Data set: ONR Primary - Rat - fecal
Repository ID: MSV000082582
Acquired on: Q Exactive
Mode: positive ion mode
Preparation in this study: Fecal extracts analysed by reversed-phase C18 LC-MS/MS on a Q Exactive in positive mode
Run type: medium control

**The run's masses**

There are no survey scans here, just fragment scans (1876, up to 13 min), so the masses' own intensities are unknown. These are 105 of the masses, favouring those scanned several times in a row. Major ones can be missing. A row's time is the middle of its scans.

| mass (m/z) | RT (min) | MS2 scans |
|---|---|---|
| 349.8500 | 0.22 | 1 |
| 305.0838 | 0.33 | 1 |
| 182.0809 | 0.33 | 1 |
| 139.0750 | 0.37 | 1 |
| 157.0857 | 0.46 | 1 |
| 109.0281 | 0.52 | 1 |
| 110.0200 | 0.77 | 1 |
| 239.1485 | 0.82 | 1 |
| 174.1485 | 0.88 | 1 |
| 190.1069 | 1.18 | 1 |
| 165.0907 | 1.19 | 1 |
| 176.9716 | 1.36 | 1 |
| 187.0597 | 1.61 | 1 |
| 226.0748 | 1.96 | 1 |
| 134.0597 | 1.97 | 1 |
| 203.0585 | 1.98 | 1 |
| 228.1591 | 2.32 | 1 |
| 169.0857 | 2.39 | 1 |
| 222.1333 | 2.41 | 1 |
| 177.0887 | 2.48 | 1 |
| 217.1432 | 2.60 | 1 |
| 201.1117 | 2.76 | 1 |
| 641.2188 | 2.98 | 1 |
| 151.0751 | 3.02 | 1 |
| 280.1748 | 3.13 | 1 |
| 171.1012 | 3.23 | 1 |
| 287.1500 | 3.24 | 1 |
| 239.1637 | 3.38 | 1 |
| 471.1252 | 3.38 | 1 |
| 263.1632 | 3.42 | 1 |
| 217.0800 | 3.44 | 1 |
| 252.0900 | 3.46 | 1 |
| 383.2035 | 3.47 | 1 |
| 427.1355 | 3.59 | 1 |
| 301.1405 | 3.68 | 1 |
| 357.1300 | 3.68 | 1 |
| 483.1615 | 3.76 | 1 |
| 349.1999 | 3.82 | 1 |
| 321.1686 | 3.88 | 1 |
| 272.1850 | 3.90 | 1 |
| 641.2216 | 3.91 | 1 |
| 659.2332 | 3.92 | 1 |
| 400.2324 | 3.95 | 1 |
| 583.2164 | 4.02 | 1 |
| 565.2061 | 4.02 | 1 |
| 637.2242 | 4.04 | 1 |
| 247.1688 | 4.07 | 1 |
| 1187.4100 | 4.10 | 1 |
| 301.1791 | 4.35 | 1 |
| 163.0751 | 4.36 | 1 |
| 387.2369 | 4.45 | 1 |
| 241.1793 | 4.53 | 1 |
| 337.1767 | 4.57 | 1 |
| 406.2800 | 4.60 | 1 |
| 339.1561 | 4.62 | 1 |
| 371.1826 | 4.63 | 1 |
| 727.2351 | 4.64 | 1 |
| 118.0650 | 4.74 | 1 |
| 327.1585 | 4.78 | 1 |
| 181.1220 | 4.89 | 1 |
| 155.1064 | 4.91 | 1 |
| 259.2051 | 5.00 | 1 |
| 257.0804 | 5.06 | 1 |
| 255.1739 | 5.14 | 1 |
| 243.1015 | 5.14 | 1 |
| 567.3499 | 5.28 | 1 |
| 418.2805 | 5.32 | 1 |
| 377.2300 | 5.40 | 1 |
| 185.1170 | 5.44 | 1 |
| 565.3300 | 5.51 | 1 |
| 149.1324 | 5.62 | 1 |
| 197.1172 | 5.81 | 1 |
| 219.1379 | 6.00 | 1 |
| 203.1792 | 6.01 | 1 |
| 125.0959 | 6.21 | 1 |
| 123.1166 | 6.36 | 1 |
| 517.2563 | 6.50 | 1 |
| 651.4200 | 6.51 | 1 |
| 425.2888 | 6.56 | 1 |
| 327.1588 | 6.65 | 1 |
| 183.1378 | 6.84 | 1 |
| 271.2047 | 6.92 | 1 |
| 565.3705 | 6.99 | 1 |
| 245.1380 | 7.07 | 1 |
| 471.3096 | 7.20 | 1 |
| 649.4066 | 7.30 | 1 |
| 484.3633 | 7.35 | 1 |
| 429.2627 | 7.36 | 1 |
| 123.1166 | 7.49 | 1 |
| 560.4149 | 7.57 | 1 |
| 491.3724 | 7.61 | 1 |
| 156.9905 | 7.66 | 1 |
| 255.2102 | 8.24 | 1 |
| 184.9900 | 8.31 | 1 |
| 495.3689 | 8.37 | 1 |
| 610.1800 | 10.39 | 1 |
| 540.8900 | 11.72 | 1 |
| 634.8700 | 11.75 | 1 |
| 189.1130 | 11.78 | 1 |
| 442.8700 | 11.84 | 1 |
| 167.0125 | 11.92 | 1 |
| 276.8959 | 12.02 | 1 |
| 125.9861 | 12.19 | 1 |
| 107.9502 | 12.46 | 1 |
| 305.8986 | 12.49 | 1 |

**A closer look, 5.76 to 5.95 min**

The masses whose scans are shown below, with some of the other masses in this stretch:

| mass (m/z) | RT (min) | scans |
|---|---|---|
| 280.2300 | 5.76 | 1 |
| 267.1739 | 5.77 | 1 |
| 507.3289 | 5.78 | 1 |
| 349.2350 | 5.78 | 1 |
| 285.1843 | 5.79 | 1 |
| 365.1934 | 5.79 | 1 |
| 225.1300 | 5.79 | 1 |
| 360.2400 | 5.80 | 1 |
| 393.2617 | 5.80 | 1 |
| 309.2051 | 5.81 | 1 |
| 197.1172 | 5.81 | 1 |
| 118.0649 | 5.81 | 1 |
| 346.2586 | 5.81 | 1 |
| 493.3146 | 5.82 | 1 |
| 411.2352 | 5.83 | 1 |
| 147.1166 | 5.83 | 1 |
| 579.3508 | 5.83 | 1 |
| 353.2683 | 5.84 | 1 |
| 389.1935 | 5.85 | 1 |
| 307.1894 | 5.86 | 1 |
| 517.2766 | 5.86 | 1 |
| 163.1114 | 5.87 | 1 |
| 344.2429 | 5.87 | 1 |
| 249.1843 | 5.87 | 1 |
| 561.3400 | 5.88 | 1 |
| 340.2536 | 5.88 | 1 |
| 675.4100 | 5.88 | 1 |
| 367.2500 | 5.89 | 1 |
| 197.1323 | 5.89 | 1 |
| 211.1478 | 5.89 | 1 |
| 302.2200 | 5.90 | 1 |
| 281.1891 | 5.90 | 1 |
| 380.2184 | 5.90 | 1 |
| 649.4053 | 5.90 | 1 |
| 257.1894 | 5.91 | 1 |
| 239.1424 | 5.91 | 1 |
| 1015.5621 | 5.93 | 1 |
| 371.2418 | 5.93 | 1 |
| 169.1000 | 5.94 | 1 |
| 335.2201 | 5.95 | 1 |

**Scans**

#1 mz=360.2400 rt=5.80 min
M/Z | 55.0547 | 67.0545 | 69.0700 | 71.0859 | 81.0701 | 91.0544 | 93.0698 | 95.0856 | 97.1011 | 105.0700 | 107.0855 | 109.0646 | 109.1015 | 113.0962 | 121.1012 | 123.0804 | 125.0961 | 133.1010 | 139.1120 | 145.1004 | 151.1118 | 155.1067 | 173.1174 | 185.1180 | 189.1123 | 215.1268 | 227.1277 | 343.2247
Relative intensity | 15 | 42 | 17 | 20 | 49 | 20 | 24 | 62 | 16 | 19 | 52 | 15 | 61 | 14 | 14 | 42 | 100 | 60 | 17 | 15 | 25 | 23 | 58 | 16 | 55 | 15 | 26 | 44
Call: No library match. No formula scored well. By mass alone: 173.1174 C9H17O3+, 155.1067 C9H15O2+, 151.1118 C10H15O+, 139.1120 C9H15O+, 133.1010 C10H13+, 125.0961 C8H13O+, 123.0804 C8H11O+, 121.1012 C9H13+, 113.0962 C7H13O+, 109.1015 C8H13+, 109.0646 C7H9O+, 107.0855 C8H11+, 105.0700 C8H9+, 97.1011 C7H13+, 95.0856 C7H11+, 93.0698 C7H9+, 91.0544 C7H7+, 81.0701 C6H9+, 71.0859 C5H11+, 69.0700 C5H9+, 67.0545 C5H7+. Often a marker: 91.0544 (benzyl or tropylium); isomers are possible.

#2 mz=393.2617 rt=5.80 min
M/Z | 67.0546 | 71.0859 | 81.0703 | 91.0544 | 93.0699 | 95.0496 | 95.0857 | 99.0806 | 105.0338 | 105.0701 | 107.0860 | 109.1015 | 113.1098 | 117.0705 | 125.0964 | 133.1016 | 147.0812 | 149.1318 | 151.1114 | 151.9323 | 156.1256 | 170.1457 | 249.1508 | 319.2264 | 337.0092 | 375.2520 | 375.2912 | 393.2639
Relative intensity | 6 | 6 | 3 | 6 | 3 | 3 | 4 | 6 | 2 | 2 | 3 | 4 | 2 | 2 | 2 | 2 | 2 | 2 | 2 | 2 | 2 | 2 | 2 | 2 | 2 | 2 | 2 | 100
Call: Best ion formula, uncertain: C23H37O5+. Confidence 0.68.
Assigned peaks: m/z 393.2639 C23H37O5+ (precursor); m/z 375.2520 C23H35O4+ (loss of H2O); m/z 319.2264 C20H31O3+ (loss of C3H6O2); m/z 151.1114 C10H15O+; m/z 149.1318 C11H17+; m/z 147.0812 C10H11O+; m/z 133.1016 C10H13+; m/z 125.0964 C8H13O+; m/z 117.0705 C9H9+; m/z 109.1015 C8H13+; m/z 107.0860 C8H11+; m/z 105.0701 C8H9+; m/z 105.0338 C7H5O+; m/z 99.0806 C6H11O+; m/z 95.0857 C7H11+; m/z 95.0496 C6H7O+; m/z 93.0699 C7H9+; m/z 91.0544 C7H7+; m/z 81.0703 C6H9+; m/z 71.0859 C5H11+; m/z 67.0546 C5H7+

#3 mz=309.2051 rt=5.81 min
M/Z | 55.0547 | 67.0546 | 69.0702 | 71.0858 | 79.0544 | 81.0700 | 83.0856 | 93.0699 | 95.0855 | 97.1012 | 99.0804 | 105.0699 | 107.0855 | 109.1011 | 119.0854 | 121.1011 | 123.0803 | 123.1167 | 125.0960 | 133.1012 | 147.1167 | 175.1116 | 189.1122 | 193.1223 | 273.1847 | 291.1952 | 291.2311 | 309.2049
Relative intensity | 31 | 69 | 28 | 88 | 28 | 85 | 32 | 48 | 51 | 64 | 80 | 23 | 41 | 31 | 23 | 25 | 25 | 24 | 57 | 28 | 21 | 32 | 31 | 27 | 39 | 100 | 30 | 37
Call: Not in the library, but it fragments like FA 18:3;O offset by +13.9793 = +O -H2. Formula C18H28O4, [M+H]+. Reads as CH2 oxidized to a carbonyl. The link is tentative.
Assigned peaks: m/z 309.2049 C18H29O4+ (precursor); m/z 291.1952 C18H27O3+ (loss of H2O); m/z 193.1223 C12H17O2+; m/z 175.1116 C12H15O+; m/z 147.1167 C11H15+; m/z 133.1012 C10H13+; m/z 125.0960 C8H13O+; m/z 123.1167 C9H15+; m/z 123.0803 C8H11O+; m/z 121.1011 C9H13+; m/z 119.0854 C9H11+; m/z 109.1011 C8H13+; m/z 107.0855 C8H11+; m/z 105.0699 C8H9+; m/z 99.0804 C6H11O+; m/z 97.1012 C7H13+; m/z 95.0855 C7H11+; m/z 93.0699 C7H9+; m/z 83.0856 C6H11+; m/z 81.0700 C6H9+; m/z 79.0544 C6H7+; m/z 71.0858 C5H11+; m/z 69.0702 C5H9+; m/z 67.0546 C5H7+; m/z 55.0547 C4H7+

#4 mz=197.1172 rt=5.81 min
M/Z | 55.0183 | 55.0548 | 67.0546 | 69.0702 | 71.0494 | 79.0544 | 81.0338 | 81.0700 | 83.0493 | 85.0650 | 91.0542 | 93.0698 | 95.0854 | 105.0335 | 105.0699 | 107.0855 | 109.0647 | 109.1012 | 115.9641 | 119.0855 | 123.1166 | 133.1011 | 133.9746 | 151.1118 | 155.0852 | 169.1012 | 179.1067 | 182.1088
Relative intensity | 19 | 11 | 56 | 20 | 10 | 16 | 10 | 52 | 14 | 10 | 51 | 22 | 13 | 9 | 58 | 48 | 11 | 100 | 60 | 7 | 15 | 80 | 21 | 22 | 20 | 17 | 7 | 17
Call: Composition C11H17O3+; not identified further. Confidence 1.00.
Assigned peaks: m/z 179.1067 C11H15O2+ (loss of H2O); m/z 151.1118 C10H15O+ (loss of CH2O2); m/z 133.1011 C10H13+ (loss of CH2O2 + H2O); m/z 123.1166 C9H15+ (loss of C2H2O3); m/z 119.0855 C9H11+ (loss of C2H6O3); m/z 109.1012 C8H13+ (loss of C3H4O3); m/z 109.0647 C7H9O+ (loss of C4H8O2); m/z 107.0855 C8H11+ (loss of C3H6O3); m/z 105.0699 C8H9+ (loss of C3H8O3); m/z 105.0335 C7H5O+; m/z 95.0854 C7H11+; m/z 93.0698 C7H9+; m/z 91.0542 C7H7+; m/z 85.0650 C5H9O+; m/z 83.0493 C5H7O+; m/z 81.0700 C6H9+; m/z 81.0338 C5H5O+; m/z 79.0544 C6H7+; m/z 71.0494 C4H7O+; m/z 69.0702 C5H9+; m/z 67.0546 C5H7+; m/z 55.0548 C4H7+; m/z 55.0183 C3H3O+
Possible structures for C11H16O3 [M+H]+ (probability): Loliolide, CC1(C)CC(O)CC2(C)OC(=O)C=C12: 13%; 1-oxacyclododec-9-ene-2,12-dione, O=C1CC=CCCCCCCC(=O)O1: 4%; none of these: 83%

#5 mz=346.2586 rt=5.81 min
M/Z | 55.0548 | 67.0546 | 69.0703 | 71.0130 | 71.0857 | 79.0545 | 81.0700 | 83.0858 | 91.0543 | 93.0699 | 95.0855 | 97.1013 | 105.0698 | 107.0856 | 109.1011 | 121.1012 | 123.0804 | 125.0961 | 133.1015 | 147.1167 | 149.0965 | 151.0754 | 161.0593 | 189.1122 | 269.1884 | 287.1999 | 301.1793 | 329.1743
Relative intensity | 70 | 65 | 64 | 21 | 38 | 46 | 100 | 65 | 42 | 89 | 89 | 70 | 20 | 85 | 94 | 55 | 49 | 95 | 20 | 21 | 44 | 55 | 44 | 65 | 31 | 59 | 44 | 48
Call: Composition C18H36NO5+; not identified further. Confidence 0.91.
Assigned peaks: m/z 189.1122 C9H17O4+; m/z 161.0593 C10H9O2+; m/z 151.0754 C9H11O2+; m/z 149.0965 C10H13O+; m/z 147.1167 C11H15+; m/z 133.1015 C10H13+; m/z 125.0961 C8H13O+; m/z 123.0804 C8H11O+; m/z 121.1012 C9H13+; m/z 109.1011 C8H13+; m/z 107.0856 C8H11+; m/z 105.0698 C8H9+; m/z 97.1013 C7H13+; m/z 95.0855 C7H11+; m/z 93.0699 C7H9+; m/z 91.0543 C7H7+; m/z 83.0858 C6H11+; m/z 81.0700 C6H9+; m/z 79.0545 C6H7+; m/z 71.0857 C5H11+; m/z 71.0130 C3H3O2+; m/z 69.0703 C5H9+; m/z 67.0546 C5H7+; m/z 55.0548 C4H7+

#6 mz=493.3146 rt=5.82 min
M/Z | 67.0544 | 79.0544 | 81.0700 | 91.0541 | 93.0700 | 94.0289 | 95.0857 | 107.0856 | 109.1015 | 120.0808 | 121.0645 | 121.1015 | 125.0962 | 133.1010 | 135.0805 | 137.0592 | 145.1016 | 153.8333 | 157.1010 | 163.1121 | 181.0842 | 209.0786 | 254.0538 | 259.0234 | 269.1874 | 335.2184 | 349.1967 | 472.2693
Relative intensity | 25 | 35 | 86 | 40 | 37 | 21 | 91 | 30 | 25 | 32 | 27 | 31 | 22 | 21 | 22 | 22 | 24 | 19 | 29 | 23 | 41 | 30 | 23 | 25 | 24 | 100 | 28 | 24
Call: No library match. No formula scored well. By mass alone: 163.1121 C11H15O+, 157.1010 C12H13+, 145.1016 C11H13+, 135.0805 C9H11O+, 133.1010 C10H13+, 125.0962 C8H13O+, 121.1015 C9H13+, 121.0645 C8H9O+, 120.0808 C8H10N+, 109.1015 C8H13+, 107.0856 C8H11+, 95.0857 C7H11+, 94.0289 C5H4NO+, 93.0700 C7H9+, 91.0541 C7H7+, 81.0700 C6H9+, 79.0544 C6H7+, 67.0544 C5H7+. Often a marker: 120.0808 (phenylalanine immonium), 91.0541 (benzyl or tropylium); isomers are possible.

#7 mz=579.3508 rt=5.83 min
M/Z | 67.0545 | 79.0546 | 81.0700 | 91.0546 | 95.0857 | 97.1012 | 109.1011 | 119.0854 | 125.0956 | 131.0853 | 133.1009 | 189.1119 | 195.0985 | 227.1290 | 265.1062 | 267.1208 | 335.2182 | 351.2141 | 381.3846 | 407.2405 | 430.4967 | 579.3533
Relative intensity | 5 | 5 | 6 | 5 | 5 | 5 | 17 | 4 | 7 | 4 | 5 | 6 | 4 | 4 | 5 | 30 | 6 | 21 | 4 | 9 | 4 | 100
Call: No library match. No formula scored well. By mass alone: 133.1009 C10H13+, 131.0853 C10H11+, 125.0956 C8H13O+, 119.0854 C9H11+, 109.1011 C8H13+, 97.1012 C7H13+, 95.0857 C7H11+, 91.0546 C7H7+, 81.0700 C6H9+, 79.0546 C6H7+, 67.0545 C5H7+. Often a marker: 91.0546 (benzyl or tropylium); isomers are possible.

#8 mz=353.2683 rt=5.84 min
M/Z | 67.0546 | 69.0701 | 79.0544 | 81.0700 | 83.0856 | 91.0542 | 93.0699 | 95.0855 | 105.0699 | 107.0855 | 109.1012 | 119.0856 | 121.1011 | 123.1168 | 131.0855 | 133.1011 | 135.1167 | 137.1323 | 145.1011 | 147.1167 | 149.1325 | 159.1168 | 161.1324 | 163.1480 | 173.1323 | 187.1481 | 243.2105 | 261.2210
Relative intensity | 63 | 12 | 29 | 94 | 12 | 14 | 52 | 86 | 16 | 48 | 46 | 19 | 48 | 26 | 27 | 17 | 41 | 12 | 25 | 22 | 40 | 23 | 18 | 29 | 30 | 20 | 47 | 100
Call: [M+H]+ of MG 18:3, C21H36O4. Confidence 0.93.
Assigned peaks: m/z 261.2210 C18H29O+ (loss of C3H8O3); m/z 243.2105 C18H27+; m/z 187.1481 C14H19+; m/z 173.1323 C13H17+; m/z 163.1480 C12H19+; m/z 161.1324 C12H17+; m/z 159.1168 C12H15+; m/z 149.1325 C11H17+; m/z 147.1167 C11H15+; m/z 145.1011 C11H13+; m/z 137.1323 C10H17+; m/z 135.1167 C10H15+; m/z 133.1011 C10H13+; m/z 131.0855 C10H11+; m/z 123.1168 C9H15+; m/z 121.1011 C9H13+; m/z 119.0856 C9H11+; m/z 109.1012 C8H13+; m/z 107.0855 C8H11+; m/z 105.0699 C8H9+; m/z 95.0855 C7H11+; m/z 93.0699 C7H9+; m/z 91.0542 C7H7+; m/z 83.0856 C6H11+; m/z 81.0700 C6H9+; m/z 79.0544 C6H7+; m/z 69.0701 C5H9+; m/z 67.0546 C5H7+

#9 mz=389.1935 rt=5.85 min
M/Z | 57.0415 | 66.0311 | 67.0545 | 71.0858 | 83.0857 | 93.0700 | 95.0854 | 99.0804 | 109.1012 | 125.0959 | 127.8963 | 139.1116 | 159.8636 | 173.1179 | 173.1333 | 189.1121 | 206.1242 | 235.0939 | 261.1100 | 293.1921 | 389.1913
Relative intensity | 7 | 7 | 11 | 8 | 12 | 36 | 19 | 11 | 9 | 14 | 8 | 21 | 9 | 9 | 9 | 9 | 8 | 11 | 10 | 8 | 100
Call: Best ion formula, uncertain: C20H30NaO6+. A better scan would help confirm this. Confidence 0.81.
Assigned peaks: m/z 389.1913 C20H30NaO6+ (precursor); m/z 261.1100 C13H18NaO4+; m/z 235.0939 C11H16NaO4+; m/z 189.1121 C9H17O4+; m/z 173.1333 C13H17+; m/z 173.1179 C9H17O3+; m/z 139.1116 C9H15O+; m/z 125.0959 C8H13O+; m/z 109.1012 C8H13+; m/z 99.0804 C6H11O+; m/z 95.0854 C7H11+; m/z 93.0700 C7H9+; m/z 83.0857 C6H11+; m/z 71.0858 C5H11+; m/z 67.0545 C5H7+

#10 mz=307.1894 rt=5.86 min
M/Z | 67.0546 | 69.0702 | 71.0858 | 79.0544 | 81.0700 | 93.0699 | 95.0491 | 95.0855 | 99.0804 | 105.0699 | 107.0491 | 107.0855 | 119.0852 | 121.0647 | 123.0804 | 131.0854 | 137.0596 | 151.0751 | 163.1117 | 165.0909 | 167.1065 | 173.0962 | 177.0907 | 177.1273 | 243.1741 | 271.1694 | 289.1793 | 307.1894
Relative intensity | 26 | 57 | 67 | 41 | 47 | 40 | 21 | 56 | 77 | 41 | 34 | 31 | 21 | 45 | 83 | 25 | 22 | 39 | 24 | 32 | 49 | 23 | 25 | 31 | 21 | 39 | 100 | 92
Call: Composition C18H27O4+; not identified further. Confidence 1.00.
Assigned peaks: m/z 307.1894 C18H27O4+ (precursor); m/z 289.1793 C18H25O3+ (loss of H2O); m/z 271.1694 C18H23O2+ (loss of 2 H2O); m/z 243.1741 C17H23O+ (loss of CH2O2 + H2O); m/z 177.1273 C12H17O+; m/z 177.0907 C11H13O2+; m/z 173.0962 C12H13O+; m/z 167.1065 C10H15O2+; m/z 165.0909 C10H13O2+; m/z 163.1117 C11H15O+; m/z 151.0751 C9H11O2+; m/z 137.0596 C8H9O2+; m/z 131.0854 C10H11+; m/z 123.0804 C8H11O+; m/z 121.0647 C8H9O+; m/z 119.0852 C9H11+; m/z 107.0855 C8H11+; m/z 107.0491 C7H7O+; m/z 105.0699 C8H9+; m/z 99.0804 C6H11O+; m/z 95.0855 C7H11+; m/z 95.0491 C6H7O+; m/z 93.0699 C7H9+; m/z 81.0700 C6H9+; m/z 79.0544 C6H7+; m/z 71.0858 C5H11+; m/z 69.0702 C5H9+; m/z 67.0546 C5H7+

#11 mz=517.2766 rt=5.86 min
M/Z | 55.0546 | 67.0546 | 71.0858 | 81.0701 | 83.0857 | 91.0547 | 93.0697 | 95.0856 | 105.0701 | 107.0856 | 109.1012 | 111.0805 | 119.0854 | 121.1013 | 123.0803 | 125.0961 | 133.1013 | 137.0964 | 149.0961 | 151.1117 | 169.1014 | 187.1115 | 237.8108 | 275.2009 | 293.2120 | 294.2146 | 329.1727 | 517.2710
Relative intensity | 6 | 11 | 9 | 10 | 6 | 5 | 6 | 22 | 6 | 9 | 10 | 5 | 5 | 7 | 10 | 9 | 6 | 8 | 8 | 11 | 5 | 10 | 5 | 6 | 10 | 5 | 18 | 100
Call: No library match. Tentative formulas, best first: C27H42NaO8+, score 0.20. By mass alone: 169.1014 C13H13+, 151.1117 C10H15O+, 149.0961 C10H13O+, 137.0964 C9H13O+, 133.1013 C10H13+, 125.0961 C8H13O+, 123.0803 C8H11O+, 121.1013 C9H13+, 119.0854 C9H11+, 111.0805 C7H11O+, 109.1012 C8H13+, 107.0856 C8H11+, 105.0701 C8H9+, 95.0856 C7H11+, 93.0697 C7H9+, 83.0857 C6H11+, 81.0701 C6H9+, 71.0858 C5H11+, 67.0546 C5H7+, 55.0546 C4H7+.

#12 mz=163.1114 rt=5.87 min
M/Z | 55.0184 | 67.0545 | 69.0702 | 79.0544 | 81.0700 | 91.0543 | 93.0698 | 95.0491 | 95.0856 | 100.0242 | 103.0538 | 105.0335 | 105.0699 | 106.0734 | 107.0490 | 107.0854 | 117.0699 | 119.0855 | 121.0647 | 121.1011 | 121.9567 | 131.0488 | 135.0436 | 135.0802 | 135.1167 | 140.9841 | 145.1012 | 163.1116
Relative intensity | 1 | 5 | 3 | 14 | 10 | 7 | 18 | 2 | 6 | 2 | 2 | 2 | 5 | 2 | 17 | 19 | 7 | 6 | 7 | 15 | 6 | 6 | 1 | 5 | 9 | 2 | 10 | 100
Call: Composition C11H15O+; not identified further. Confidence 1.00.
Assigned peaks: m/z 163.1116 C11H15O+ (precursor); m/z 145.1012 C11H13+ (loss of H2O); m/z 135.1167 C10H15+ (loss of CO); m/z 135.0802 C9H11O+ (loss of C2H4); m/z 121.1011 C9H13+ (loss of C2H2O); m/z 121.0647 C8H9O+ (loss of C3H6); m/z 119.0855 C9H11+ (loss of C2H4O); m/z 117.0699 C9H9+ (loss of C2H6O); m/z 107.0854 C8H11+ (loss of C3H4O); m/z 107.0490 C7H7O+ (loss of C4H8); m/z 105.0699 C8H9+ (loss of C3H6O); m/z 105.0335 C7H5O+ (loss of C4H10); m/z 103.0538 C8H7+ (loss of C3H8O); m/z 95.0856 C7H11+ (loss of C4H4O); m/z 95.0491 C6H7O+ (loss of C5H8); m/z 93.0698 C7H9+ (loss of C4H6O); m/z 91.0543 C7H7+ (loss of C4H8O); m/z 81.0700 C6H9+ (loss of C5H6O); m/z 79.0544 C6H7+ (loss of C5H8O); m/z 69.0702 C5H9+ (loss of C6H6O); m/z 67.0545 C5H7+ (loss of C6H8O); m/z 55.0184 C3H3O+

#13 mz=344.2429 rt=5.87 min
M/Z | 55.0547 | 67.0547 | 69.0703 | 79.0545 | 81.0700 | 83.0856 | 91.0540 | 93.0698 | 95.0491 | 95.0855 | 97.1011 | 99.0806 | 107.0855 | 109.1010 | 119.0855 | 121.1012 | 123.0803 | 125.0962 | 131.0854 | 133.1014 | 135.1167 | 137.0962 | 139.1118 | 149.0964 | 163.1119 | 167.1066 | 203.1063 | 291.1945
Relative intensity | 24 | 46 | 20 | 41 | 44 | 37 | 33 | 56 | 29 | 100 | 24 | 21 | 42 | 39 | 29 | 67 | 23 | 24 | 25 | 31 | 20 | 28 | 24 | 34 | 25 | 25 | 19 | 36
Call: Composition C18H34NO5+; not identified further. Confidence 1.00.
Assigned peaks: m/z 291.1945 C18H27O3+ (loss of 2 H2O + NH3); m/z 167.1066 C10H15O2+; m/z 163.1119 C11H15O+; m/z 149.0964 C10H13O+; m/z 139.1118 C9H15O+; m/z 137.0962 C9H13O+; m/z 135.1167 C10H15+; m/z 133.1014 C10H13+; m/z 131.0854 C10H11+; m/z 125.0962 C8H13O+; m/z 123.0803 C8H11O+; m/z 121.1012 C9H13+; m/z 119.0855 C9H11+; m/z 109.1010 C8H13+; m/z 107.0855 C8H11+; m/z 99.0806 C6H11O+; m/z 97.1011 C7H13+; m/z 95.0855 C7H11+; m/z 95.0491 C6H7O+; m/z 93.0698 C7H9+; m/z 91.0540 C7H7+; m/z 83.0856 C6H11+; m/z 81.0700 C6H9+; m/z 79.0545 C6H7+; m/z 69.0703 C5H9+; m/z 67.0547 C5H7+; m/z 55.0547 C4H7+

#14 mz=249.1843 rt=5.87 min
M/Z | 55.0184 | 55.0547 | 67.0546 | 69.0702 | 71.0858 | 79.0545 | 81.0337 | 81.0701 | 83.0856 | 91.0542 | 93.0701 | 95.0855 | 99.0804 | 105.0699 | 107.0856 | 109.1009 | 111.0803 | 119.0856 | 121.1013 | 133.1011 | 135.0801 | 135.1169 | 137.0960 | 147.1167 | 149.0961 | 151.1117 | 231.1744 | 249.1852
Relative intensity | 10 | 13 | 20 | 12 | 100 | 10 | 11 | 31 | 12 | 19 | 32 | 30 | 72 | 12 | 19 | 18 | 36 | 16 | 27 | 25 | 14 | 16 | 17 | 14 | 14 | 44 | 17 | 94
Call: Tentatively the lipid FA 16:3;O (C16H26O3, [M+H-H2O]+). Confidence 0.68.
Assigned peaks: m/z 249.1852 C16H25O2+ (precursor); m/z 231.1744 C16H23O+ (loss of H2O); m/z 151.1117 C10H15O+ (loss of C6H10O); m/z 149.0961 C10H13O+; m/z 147.1167 C11H15+; m/z 137.0960 C9H13O+; m/z 135.1169 C10H15+; m/z 135.0801 C9H11O+; m/z 133.1011 C10H13+; m/z 121.1013 C9H13+; m/z 119.0856 C9H11+; m/z 111.0803 C7H11O+; m/z 109.1009 C8H13+; m/z 107.0856 C8H11+; m/z 105.0699 C8H9+; m/z 99.0804 C6H11O+; m/z 95.0855 C7H11+; m/z 93.0701 C7H9+; m/z 91.0542 C7H7+; m/z 83.0856 C6H11+; m/z 81.0701 C6H9+; m/z 81.0337 C5H5O+; m/z 79.0545 C6H7+; m/z 71.0858 C5H11+; m/z 69.0702 C5H9+; m/z 67.0546 C5H7+; m/z 55.0547 C4H7+; m/z 55.0184 C3H3O+

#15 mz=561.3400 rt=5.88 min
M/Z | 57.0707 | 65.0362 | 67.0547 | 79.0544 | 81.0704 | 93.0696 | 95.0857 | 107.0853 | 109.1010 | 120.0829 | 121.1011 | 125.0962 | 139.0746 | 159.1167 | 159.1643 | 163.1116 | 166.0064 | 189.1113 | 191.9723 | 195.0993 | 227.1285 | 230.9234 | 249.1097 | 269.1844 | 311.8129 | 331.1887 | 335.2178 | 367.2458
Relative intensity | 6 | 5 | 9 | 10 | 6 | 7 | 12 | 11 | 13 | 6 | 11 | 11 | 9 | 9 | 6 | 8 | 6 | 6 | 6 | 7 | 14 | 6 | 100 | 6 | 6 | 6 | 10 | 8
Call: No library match. No formula scored well. By mass alone: 163.1116 C11H15O+, 159.1167 C12H15+, 125.0962 C8H13O+, 121.1011 C9H13+, 109.1010 C8H13+, 107.0853 C8H11+, 95.0857 C7H11+, 93.0696 C7H9+, 79.0544 C6H7+, 67.0547 C5H7+.

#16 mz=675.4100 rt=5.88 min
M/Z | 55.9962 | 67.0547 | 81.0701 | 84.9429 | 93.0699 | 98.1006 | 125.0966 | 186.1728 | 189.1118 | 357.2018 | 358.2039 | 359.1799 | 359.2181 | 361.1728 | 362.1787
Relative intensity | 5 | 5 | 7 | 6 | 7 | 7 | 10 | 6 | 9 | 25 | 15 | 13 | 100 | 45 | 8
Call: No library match. No formula scored well. By mass alone: 125.0966 C8H13O+, 93.0699 C7H9+, 81.0701 C6H9+, 67.0547 C5H7+.

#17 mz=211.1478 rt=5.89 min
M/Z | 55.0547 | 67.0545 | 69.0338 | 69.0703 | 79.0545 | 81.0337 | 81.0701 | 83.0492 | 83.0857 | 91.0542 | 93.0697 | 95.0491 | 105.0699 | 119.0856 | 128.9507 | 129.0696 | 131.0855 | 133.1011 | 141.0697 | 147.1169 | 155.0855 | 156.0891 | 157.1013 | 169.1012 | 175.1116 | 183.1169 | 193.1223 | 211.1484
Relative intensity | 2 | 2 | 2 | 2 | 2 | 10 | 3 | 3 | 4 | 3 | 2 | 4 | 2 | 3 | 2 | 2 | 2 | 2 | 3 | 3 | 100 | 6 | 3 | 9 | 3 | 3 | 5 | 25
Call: Composition C16H19+; not identified further. Confidence 0.98.
Assigned peaks: m/z 211.1484 C16H19+ (precursor); m/z 169.1012 C13H13+ (loss of C3H6); m/z 155.0855 C12H11+ (loss of C4H8); m/z 83.0857 C6H11+

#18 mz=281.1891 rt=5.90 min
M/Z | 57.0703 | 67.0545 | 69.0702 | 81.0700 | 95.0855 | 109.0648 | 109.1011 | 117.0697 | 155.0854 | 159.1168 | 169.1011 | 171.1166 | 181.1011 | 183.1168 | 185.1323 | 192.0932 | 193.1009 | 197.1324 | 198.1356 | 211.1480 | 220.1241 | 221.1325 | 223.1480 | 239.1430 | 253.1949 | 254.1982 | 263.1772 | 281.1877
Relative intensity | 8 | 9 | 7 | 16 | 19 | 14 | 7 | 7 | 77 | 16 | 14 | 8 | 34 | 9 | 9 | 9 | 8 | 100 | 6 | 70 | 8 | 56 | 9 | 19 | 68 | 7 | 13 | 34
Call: Composition C20H25O+; not identified further. Confidence 1.00. Class: Prenol lipids.
Assigned peaks: m/z 281.1877 C20H25O+ (precursor); m/z 253.1949 C19H25+ (loss of CO); m/z 239.1430 C17H19O+ (loss of C3H6); m/z 223.1480 C17H19+ (loss of C3H6O); m/z 221.1325 C17H17+ (loss of C3H8O); m/z 211.1480 C16H19+ (loss of C4H6O); m/z 197.1324 C15H17+ (loss of C5H8O); m/z 193.1009 C15H13+ (loss of C5H12O); m/z 185.1323 C14H17+ (loss of C6H8O); m/z 183.1168 C14H15+ (loss of C6H10O); m/z 181.1011 C14H13+; m/z 171.1166 C13H15+; m/z 169.1011 C13H13+; m/z 159.1168 C12H15+; m/z 155.0854 C12H11+; m/z 117.0697 C9H9+; m/z 109.1011 C8H13+; m/z 109.0648 C7H9O+; m/z 95.0855 C7H11+; m/z 81.0700 C6H9+; m/z 69.0702 C5H9+; m/z 67.0545 C5H7+; m/z 57.0703 C4H9+

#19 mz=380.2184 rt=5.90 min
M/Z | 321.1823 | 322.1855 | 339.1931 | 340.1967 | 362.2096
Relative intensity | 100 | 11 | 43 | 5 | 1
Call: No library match. No formula scored well.

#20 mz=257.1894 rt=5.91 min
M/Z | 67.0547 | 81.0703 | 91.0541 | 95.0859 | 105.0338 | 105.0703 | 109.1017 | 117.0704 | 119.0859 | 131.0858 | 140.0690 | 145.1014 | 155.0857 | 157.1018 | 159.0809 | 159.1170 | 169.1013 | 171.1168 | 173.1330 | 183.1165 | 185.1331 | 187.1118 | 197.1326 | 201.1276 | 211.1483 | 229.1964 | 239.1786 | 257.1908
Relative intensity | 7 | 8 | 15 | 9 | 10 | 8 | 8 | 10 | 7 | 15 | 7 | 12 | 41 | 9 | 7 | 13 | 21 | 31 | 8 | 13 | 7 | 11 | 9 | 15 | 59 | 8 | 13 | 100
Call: Composition C18H25O+; not identified further. Confidence 1.00.
Assigned peaks: m/z 257.1908 C18H25O+ (precursor); m/z 239.1786 C18H23+ (loss of H2O); m/z 211.1483 C16H19+ (loss of C2H6O); m/z 201.1276 C14H17O+ (loss of C4H8); m/z 197.1326 C15H17+ (loss of C3H8O); m/z 187.1118 C13H15O+ (loss of C5H10); m/z 185.1331 C14H17+ (loss of C4H8O); m/z 183.1165 C14H15+ (loss of C4H10O); m/z 173.1330 C13H17+ (loss of C5H8O); m/z 171.1168 C13H15+ (loss of C5H10O); m/z 169.1013 C13H13+ (loss of C5H12O); m/z 159.1170 C12H15+ (loss of C6H10O); m/z 159.0809 C11H11O+ (loss of C7H14); m/z 157.1018 C12H13+; m/z 155.0857 C12H11+; m/z 145.1014 C11H13+; m/z 131.0858 C10H11+; m/z 119.0859 C9H11+; m/z 117.0704 C9H9+; m/z 109.1017 C8H13+; m/z 105.0703 C8H9+; m/z 105.0338 C7H5O+; m/z 95.0859 C7H11+; m/z 91.0541 C7H7+; m/z 81.0703 C6H9+; m/z 67.0547 C5H7+

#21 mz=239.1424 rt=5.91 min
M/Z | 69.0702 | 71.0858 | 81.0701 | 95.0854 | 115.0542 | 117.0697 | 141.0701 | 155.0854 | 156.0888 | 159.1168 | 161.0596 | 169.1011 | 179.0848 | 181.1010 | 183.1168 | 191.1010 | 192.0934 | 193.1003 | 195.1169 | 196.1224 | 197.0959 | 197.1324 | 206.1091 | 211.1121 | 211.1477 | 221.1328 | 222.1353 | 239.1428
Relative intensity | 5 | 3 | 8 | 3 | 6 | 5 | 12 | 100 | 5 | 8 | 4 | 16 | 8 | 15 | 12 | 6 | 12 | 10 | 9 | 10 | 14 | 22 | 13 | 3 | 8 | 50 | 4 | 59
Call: Composition C17H19O+; not identified further. Confidence 0.97.
Assigned peaks: m/z 239.1428 C17H19O+ (precursor); m/z 221.1328 C17H17+ (loss of H2O); m/z 211.1477 C16H19+ (loss of CO); m/z 206.1091 C16H14+•; m/z 197.1324 C15H17+ (loss of C2H2O); m/z 197.0959 C14H13O+ (loss of C3H6); m/z 195.1169 C15H15+ (loss of C2H4O); m/z 193.1003 C15H13+ (loss of C2H6O); m/z 192.0934 C15H12+•; m/z 183.1168 C14H15+ (loss of C3H4O); m/z 181.1010 C14H13+ (loss of C3H6O); m/z 179.0848 C14H11+ (loss of C3H8O); m/z 169.1011 C13H13+ (loss of C4H6O); m/z 159.1168 C12H15+ (loss of C5H4O); m/z 155.0854 C12H11+ (loss of C5H8O); m/z 141.0701 C11H9+ (loss of C6H10O); m/z 117.0697 C9H9+; m/z 115.0542 C9H7+; m/z 81.0701 C6H9+; m/z 69.0702 C5H9+

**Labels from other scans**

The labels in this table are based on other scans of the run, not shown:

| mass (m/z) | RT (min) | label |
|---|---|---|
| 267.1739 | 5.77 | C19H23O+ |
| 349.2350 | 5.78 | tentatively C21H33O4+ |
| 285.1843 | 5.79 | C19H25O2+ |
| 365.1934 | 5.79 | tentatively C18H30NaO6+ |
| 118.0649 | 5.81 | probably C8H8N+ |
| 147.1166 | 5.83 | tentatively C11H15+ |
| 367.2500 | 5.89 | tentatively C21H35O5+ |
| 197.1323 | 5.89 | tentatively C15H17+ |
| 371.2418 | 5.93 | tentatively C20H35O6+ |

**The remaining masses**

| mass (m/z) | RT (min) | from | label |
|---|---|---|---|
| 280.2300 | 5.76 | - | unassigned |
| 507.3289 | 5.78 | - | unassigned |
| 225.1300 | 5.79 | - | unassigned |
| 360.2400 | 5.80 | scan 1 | unassigned |
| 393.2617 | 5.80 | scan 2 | tentatively C23H37O5+ |
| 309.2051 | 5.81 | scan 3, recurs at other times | probably C18H28O4 [M+H]+ (perhaps background, or a peak's tail) |
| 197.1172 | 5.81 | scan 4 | C11H17O3+ |
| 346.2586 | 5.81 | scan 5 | C18H36NO5+ |
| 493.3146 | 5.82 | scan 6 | unassigned |
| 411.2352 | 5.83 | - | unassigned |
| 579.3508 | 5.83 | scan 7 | unassigned |
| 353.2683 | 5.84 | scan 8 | MG 18:3, C21H36O4 [M+H]+ |
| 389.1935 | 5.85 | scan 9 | tentatively C20H30NaO6+ |
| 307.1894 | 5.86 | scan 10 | C18H27O4+ |
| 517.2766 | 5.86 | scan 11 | unassigned |
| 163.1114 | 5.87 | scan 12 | C11H15O+ |
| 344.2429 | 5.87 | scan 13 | C18H34NO5+ |
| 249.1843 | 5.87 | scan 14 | tentatively FA 16:3;O, C16H26O3 [M+H-H2O]+ |
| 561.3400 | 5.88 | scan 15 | unassigned |
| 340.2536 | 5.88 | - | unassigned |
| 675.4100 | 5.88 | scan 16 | unassigned |
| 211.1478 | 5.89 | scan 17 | C16H19+ |
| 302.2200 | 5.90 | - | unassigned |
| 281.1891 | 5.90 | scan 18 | C20H25O+ |
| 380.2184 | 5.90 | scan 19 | unassigned |
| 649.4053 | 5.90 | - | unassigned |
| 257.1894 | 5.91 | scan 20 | C18H25O+ |
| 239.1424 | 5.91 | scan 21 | C17H19O+ |
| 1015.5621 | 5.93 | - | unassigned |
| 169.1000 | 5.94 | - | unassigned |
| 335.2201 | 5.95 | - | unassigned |